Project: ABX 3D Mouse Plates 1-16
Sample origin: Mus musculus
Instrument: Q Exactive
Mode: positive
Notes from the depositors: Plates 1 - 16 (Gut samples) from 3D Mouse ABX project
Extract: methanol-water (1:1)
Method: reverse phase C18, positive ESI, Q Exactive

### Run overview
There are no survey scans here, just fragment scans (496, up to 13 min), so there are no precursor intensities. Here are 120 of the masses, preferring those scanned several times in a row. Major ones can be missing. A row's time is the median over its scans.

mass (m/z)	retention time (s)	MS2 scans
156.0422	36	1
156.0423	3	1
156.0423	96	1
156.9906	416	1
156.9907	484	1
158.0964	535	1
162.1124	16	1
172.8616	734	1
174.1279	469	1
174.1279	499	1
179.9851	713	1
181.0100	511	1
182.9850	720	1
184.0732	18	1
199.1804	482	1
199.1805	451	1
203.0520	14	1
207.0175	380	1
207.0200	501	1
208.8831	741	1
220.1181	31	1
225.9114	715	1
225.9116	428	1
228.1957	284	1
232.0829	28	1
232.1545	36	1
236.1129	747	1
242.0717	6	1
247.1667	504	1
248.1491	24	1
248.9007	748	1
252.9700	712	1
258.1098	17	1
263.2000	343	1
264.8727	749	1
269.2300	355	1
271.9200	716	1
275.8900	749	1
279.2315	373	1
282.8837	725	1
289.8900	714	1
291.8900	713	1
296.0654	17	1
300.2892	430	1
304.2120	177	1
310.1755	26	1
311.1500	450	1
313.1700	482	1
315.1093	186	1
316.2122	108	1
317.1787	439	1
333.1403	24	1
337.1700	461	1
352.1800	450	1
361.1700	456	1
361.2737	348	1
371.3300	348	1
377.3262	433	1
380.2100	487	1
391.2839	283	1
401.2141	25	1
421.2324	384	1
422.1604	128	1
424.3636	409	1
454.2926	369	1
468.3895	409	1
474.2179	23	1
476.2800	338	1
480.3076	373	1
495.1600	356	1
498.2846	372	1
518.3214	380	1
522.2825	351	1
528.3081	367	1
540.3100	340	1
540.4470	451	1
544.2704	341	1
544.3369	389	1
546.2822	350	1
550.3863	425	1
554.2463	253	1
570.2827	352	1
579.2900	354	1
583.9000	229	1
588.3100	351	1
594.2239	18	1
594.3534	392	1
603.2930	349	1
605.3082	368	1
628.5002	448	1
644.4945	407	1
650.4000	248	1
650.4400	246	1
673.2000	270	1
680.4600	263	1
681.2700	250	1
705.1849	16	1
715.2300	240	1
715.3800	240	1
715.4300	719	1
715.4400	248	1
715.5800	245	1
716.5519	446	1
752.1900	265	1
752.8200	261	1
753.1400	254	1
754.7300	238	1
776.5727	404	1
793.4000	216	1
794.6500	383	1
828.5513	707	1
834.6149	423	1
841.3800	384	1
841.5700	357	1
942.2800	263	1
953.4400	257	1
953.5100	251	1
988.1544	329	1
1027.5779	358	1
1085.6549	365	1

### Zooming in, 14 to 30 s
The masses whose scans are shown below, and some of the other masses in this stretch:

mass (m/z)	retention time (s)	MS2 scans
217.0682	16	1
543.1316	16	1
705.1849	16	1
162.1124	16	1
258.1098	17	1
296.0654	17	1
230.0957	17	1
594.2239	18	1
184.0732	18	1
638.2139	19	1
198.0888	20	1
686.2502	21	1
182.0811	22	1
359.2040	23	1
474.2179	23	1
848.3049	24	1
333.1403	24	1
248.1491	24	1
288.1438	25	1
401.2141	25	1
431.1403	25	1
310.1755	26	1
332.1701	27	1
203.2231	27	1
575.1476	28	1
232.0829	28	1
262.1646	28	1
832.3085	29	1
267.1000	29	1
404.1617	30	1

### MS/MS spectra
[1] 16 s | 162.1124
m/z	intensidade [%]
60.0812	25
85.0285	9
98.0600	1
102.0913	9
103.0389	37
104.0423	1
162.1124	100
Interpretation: The ion is C7H16NO3+. (p = 1.00).
Peak assignments: 162.1124 C7H16NO3+ precursor; 103.0389 C4H7O3+ (C3H9N lost); 102.0913 C5H12NO+ (C2H4O2 lost); 85.0285 C4H5O2+; 60.0812 C3H10N+

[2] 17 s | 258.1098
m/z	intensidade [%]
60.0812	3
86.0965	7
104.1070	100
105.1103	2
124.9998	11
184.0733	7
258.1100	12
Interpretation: C8H21NO6P, seen as [M]+. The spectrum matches Glycero-3-phosphocholine, C[N+](C)(C)CCOP(=O)(O)OCC(O)CO (MSI level 2). Compound class: Lipids and lipid-like molecules / Glycerophospholipids.
Peak assignments: 258.1100 C8H21NO6P+ precursor; 184.0733 C5H15NO4P+ (C3H6O2 lost); 124.9998 C2H6O4P+; 104.1070 C5H14NO+; 86.0965 C5H12N+; 60.0812 C3H10N+

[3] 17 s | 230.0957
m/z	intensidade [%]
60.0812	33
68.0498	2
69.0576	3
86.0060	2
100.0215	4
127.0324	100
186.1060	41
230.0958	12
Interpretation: [M+H]+, C9H15N3O2S, C[N+](C)(C)C(Cc1c[nH]c(=S)[nH]1)C(=O)[O-], Ergothioneine [level 2]. Class: Organic acids and derivatives / Carboxylic acids and derivatives.
Peak assignments: 230.0958 C9H16N3O2S+ precursor; 186.1060 C8H16N3S+ (CO2 lost); 127.0324 C5H7N2S+; 100.0215 C4H6NS+; 86.0060 C3H4NS+; 68.0498 C4H6N+; 60.0812 C3H10N+ protonated trimethylamine

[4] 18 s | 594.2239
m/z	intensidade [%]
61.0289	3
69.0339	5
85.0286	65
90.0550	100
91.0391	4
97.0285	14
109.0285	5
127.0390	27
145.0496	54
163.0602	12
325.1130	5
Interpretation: The ion is C21H40NO18+. (p = 0.93). Likely class: Organooxygen compounds.
Peak assignments: 325.1130 C12H21O10+; 163.0602 C6H11O5+; 145.0496 C6H9O4+; 127.0390 C6H7O3+; 109.0285 C6H5O2+; 97.0285 C5H5O2+; 85.0286 C4H5O2+; 69.0339 C4H5O+

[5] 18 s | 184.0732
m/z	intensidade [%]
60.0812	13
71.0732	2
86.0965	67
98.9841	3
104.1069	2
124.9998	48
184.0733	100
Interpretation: The ion is C5H15NO4P+. (p = 1.00).
Structure candidates for C5H14NO4P [M]+, most likely first: 48% Phosphocholine, C[N+](C)(C)CCOP(=O)([O-])O; 52% not listed
Peak assignments: 184.0733 C5H15NO4P+ precursor; 124.9998 C2H6O4P+ (C3H9N lost); 98.9841 H4O4P+ (C5H11N lost); 86.0965 C5H12N+ (H3PO4 lost); 60.0812 C3H10N+

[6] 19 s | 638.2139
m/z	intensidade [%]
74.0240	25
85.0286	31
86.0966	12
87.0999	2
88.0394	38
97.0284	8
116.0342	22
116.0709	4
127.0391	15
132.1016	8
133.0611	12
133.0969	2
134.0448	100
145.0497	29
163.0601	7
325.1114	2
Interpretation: Fragments with one fitting formula: 163.0601 C6H11O5+, 145.0497 C6H9O4+, 132.1016 C6H14NO2+, 127.0391 C6H7O3+, 116.0342 C4H6NO3+, 97.0284 C5H5O2+, 88.0394 C3H6NO2+, 86.0966 C5H12N+, 85.0286 C4H5O2+, 74.0240 C2H4NO2+. No confident formula. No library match.

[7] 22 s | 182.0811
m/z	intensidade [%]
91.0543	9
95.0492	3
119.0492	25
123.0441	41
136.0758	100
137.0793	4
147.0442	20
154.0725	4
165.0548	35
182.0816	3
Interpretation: C9H11NO3, seen as [M+H]+. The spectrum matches Tyrosine, NC(Cc1ccc(O)cc1)C(=O)O (MSI level 2). Belongs to Carboxylic acids and derivatives.
Peak assignments: 182.0816 C9H12NO3+ precursor; 165.0548 C9H9O3+ (NH3 lost); 147.0442 C9H7O2+ (H2O + NH3 lost); 136.0758 C8H10NO+ (CH2O2 lost); 123.0441 C7H7O2+ (C2H5NO lost); 119.0492 C8H7O+ (CH5NO2 lost); 95.0492 C6H7O+ (C3H5NO2 lost); 91.0543 C7H7+ (C2H5NO3 lost)

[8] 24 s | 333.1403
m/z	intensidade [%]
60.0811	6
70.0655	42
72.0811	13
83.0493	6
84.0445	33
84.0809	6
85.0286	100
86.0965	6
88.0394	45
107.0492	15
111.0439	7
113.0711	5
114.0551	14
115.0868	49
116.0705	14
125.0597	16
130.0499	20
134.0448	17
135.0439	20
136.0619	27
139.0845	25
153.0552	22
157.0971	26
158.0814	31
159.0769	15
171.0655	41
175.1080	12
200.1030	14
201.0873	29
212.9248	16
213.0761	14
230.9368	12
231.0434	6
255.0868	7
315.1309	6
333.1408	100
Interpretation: Tentative composition C12H21N4O7+. (p = 0.55).
Structure candidates for C12H20N4O7 [M+H]+, most likely first: 11% CC(=O)NC(CCCNC(=N)NC(CC(=O)O)C(=O)O)C(=O)O (in silico); 89% not listed
Peak assignments: 333.1408 C12H21N4O7+ precursor; 315.1309 C12H19N4O6+ (H2O lost); 213.0761 C10H13O5+; 201.0873 C8H13N2O4+; 200.1030 C8H14N3O3+; 175.1080 C7H15N2O3+; 171.0655 C8H11O4+; 159.0769 C6H11N2O3+; 158.0814 C7H12NO3+; 157.0971 C7H13N2O2+; 153.0552 C8H9O3+; 135.0439 C8H7O2+; 134.0448 C4H8NO4+; 130.0499 C5H8NO3+; 125.0597 C7H9O2+; 116.0705 C5H10NO2+; 115.0868 C5H11N2O+; 114.0551 C5H8NO2+; 113.0711 C5H9N2O+; 111.0439 C6H7O2+; 107.0492 C7H7O+; 88.0394 C3H6NO2+; 86.0965 C5H12N+; 85.0286 C4H5O2+; 84.0809 C5H10N+; 84.0445 C4H6NO+; 83.0493 C5H7O+; 72.0811 C4H10N+; 70.0655 C4H8N+; 60.0811 C3H10N+

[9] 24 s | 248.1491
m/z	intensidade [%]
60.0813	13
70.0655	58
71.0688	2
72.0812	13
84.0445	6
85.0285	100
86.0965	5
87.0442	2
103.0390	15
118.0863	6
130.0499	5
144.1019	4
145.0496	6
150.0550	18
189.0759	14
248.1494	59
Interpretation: Level 3: CAR 4:0;O | C11H21NO5 | [M+H]+. The places of the oxygens and of any double bond are not determined.
Peak assignments: 248.1494 C11H22NO5+ precursor; 189.0759 C8H13O5+ (C3H9N lost); 150.0550 C8H8NO2+; 145.0496 C6H9O4+; 144.1019 C7H14NO2+; 130.0499 C5H8NO3+; 118.0863 C5H12NO2+; 103.0390 C4H7O3+; 86.0965 C5H12N+; 85.0285 C4H5O2+; 84.0445 C4H6NO+; 72.0812 C4H10N+; 70.0655 C4H8N+; 60.0813 C3H10N+

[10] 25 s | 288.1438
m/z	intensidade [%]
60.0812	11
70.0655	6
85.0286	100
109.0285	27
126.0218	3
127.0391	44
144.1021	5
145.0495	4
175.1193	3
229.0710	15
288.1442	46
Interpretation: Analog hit: CAR 5:1 | [M]+ | delta +43.9898 | +CO2. (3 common, 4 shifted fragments) Ion formula C13H22NO6+. Likely change: a carboxyl group added. The scaffold is a hypothesis.
Peak assignments: 288.1442 C13H22NO6+ precursor; 229.0710 C10H13O6+ (C3H9N lost); 145.0495 C6H9O4+; 144.1021 C7H14NO2+; 127.0391 C6H7O3+; 85.0286 C4H5O2+; 60.0812 C3H10N+

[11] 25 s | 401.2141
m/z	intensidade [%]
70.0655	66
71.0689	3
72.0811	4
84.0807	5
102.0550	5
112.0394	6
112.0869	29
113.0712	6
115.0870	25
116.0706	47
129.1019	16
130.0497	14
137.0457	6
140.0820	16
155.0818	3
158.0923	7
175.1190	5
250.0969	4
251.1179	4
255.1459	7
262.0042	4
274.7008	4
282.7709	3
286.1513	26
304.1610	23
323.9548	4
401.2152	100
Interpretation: Ion C16H29N6O6+, likely [M+H]+ of C16H28N6O6; structure open. (p = 0.99). Likely class: Polypeptides.
Peak assignments: 401.2152 C16H29N6O6+ precursor; 304.1610 C11H22N5O5+ (C5H7NO lost); 286.1513 C11H20N5O4+; 255.1459 C11H19N4O3+; 175.1190 C6H15N4O2+; 158.0923 C6H12N3O2+; 155.0818 C7H11N2O2+; 140.0820 C6H10N3O+; 137.0457 C5H5N4O+; 130.0497 C5H8NO3+; 129.1019 C6H13N2O+; 116.0706 C5H10NO2+; 115.0870 C5H11N2O+; 113.0712 C5H9N2O+; 112.0869 C5H10N3+; 112.0394 C5H6NO2+; 102.0550 C4H8NO2+; 84.0807 C5H10N+; 72.0811 C4H10N+; 70.0655 C4H8N+

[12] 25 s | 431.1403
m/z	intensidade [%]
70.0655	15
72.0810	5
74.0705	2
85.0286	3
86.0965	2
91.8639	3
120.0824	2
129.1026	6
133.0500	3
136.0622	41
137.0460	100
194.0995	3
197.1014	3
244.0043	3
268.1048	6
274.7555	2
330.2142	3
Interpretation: Ion C16H23N4O10+, likely [M+H]+ of C16H22N4O10; structure open. (p = 0.92).
Peak assignments: 137.0460 C5H5N4O+; 136.0622 C7H8N2O+•; 129.1026 C6H13N2O+; 72.0810 C4H10N+; 70.0655 C4H8N+

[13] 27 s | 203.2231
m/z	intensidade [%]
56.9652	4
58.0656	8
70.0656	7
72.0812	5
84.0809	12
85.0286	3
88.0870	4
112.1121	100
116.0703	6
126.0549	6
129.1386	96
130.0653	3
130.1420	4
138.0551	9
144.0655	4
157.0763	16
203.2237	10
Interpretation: Spermine, C10H26N4, [M+H]+, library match (level 2). SMILES NCCCNCCCCNCCCN. Class: Organonitrogen compounds.
Peak assignments: 203.2237 C10H27N4+ precursor; 129.1386 C7H17N2+ (*CCCCNCCCN); 84.0809 C5H10N+; 72.0812 C4H10N+; 70.0656 C4H8N+; 58.0656 C3H8N+

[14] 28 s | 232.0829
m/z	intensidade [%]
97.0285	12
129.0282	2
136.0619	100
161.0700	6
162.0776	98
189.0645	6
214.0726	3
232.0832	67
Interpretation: The ion is C10H10N5O2+. (p = 0.98). Likely class: Imidazopyrimidines.
Peak assignments: 232.0832 C10H10N5O2+ precursor; 162.0776 C7H8N5+ (C3H2O2 lost); 136.0619 C5H6N5+ (C5H4O2 lost); 97.0285 C5H5O2+

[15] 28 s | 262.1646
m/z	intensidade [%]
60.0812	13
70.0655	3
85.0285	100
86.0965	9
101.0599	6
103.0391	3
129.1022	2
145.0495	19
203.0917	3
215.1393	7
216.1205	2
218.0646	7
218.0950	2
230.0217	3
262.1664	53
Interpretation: Lipid: CAR 5:0;O (C12H23NO5, [M+H]+).
Peak assignments: 262.1664 C12H24NO5+ precursor; 145.0495 C6H9O4+; 101.0599 C5H9O2+; 86.0965 C5H12N+; 85.0285 C4H5O2+; 60.0812 C3H10N+

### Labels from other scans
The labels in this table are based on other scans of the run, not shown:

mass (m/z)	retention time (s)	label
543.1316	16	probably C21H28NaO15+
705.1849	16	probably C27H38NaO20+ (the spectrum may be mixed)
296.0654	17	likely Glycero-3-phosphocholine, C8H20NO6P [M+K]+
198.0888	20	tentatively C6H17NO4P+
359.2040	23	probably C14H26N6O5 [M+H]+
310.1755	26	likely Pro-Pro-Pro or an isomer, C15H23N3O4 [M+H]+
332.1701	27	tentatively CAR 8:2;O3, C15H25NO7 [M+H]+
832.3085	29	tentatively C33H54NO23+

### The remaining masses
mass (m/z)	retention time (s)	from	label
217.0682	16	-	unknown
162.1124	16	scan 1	C7H16NO3+
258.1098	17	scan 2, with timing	putatively Glycero-3-phosphocholine, C8H21NO6P [M]+, though it may just be [M+H]+ of the molecule that gives 296.0654 (likely Glycero-3-phosphocholine)
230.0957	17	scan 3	putatively Ergothioneine, C9H15N3O2S [M+H]+
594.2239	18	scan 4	C21H40NO18+
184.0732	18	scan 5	C5H15NO4P+
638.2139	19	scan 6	unknown
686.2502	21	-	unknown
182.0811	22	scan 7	putatively Tyrosine, C9H11NO3 [M+H]+
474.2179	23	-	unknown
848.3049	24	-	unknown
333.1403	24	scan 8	tentatively C12H21N4O7+
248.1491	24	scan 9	CAR 4:0;O, C11H21NO5 [M+H]+
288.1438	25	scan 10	C13H22NO6+
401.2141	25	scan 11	probably C16H28N6O6 [M+H]+
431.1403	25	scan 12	probably C16H22N4O10 [M+H]+
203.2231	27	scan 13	putatively Spermine, C10H26N4 [M+H]+
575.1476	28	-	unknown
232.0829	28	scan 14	C10H10N5O2+
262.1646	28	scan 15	CAR 5:0;O, C12H23NO5 [M+H]+
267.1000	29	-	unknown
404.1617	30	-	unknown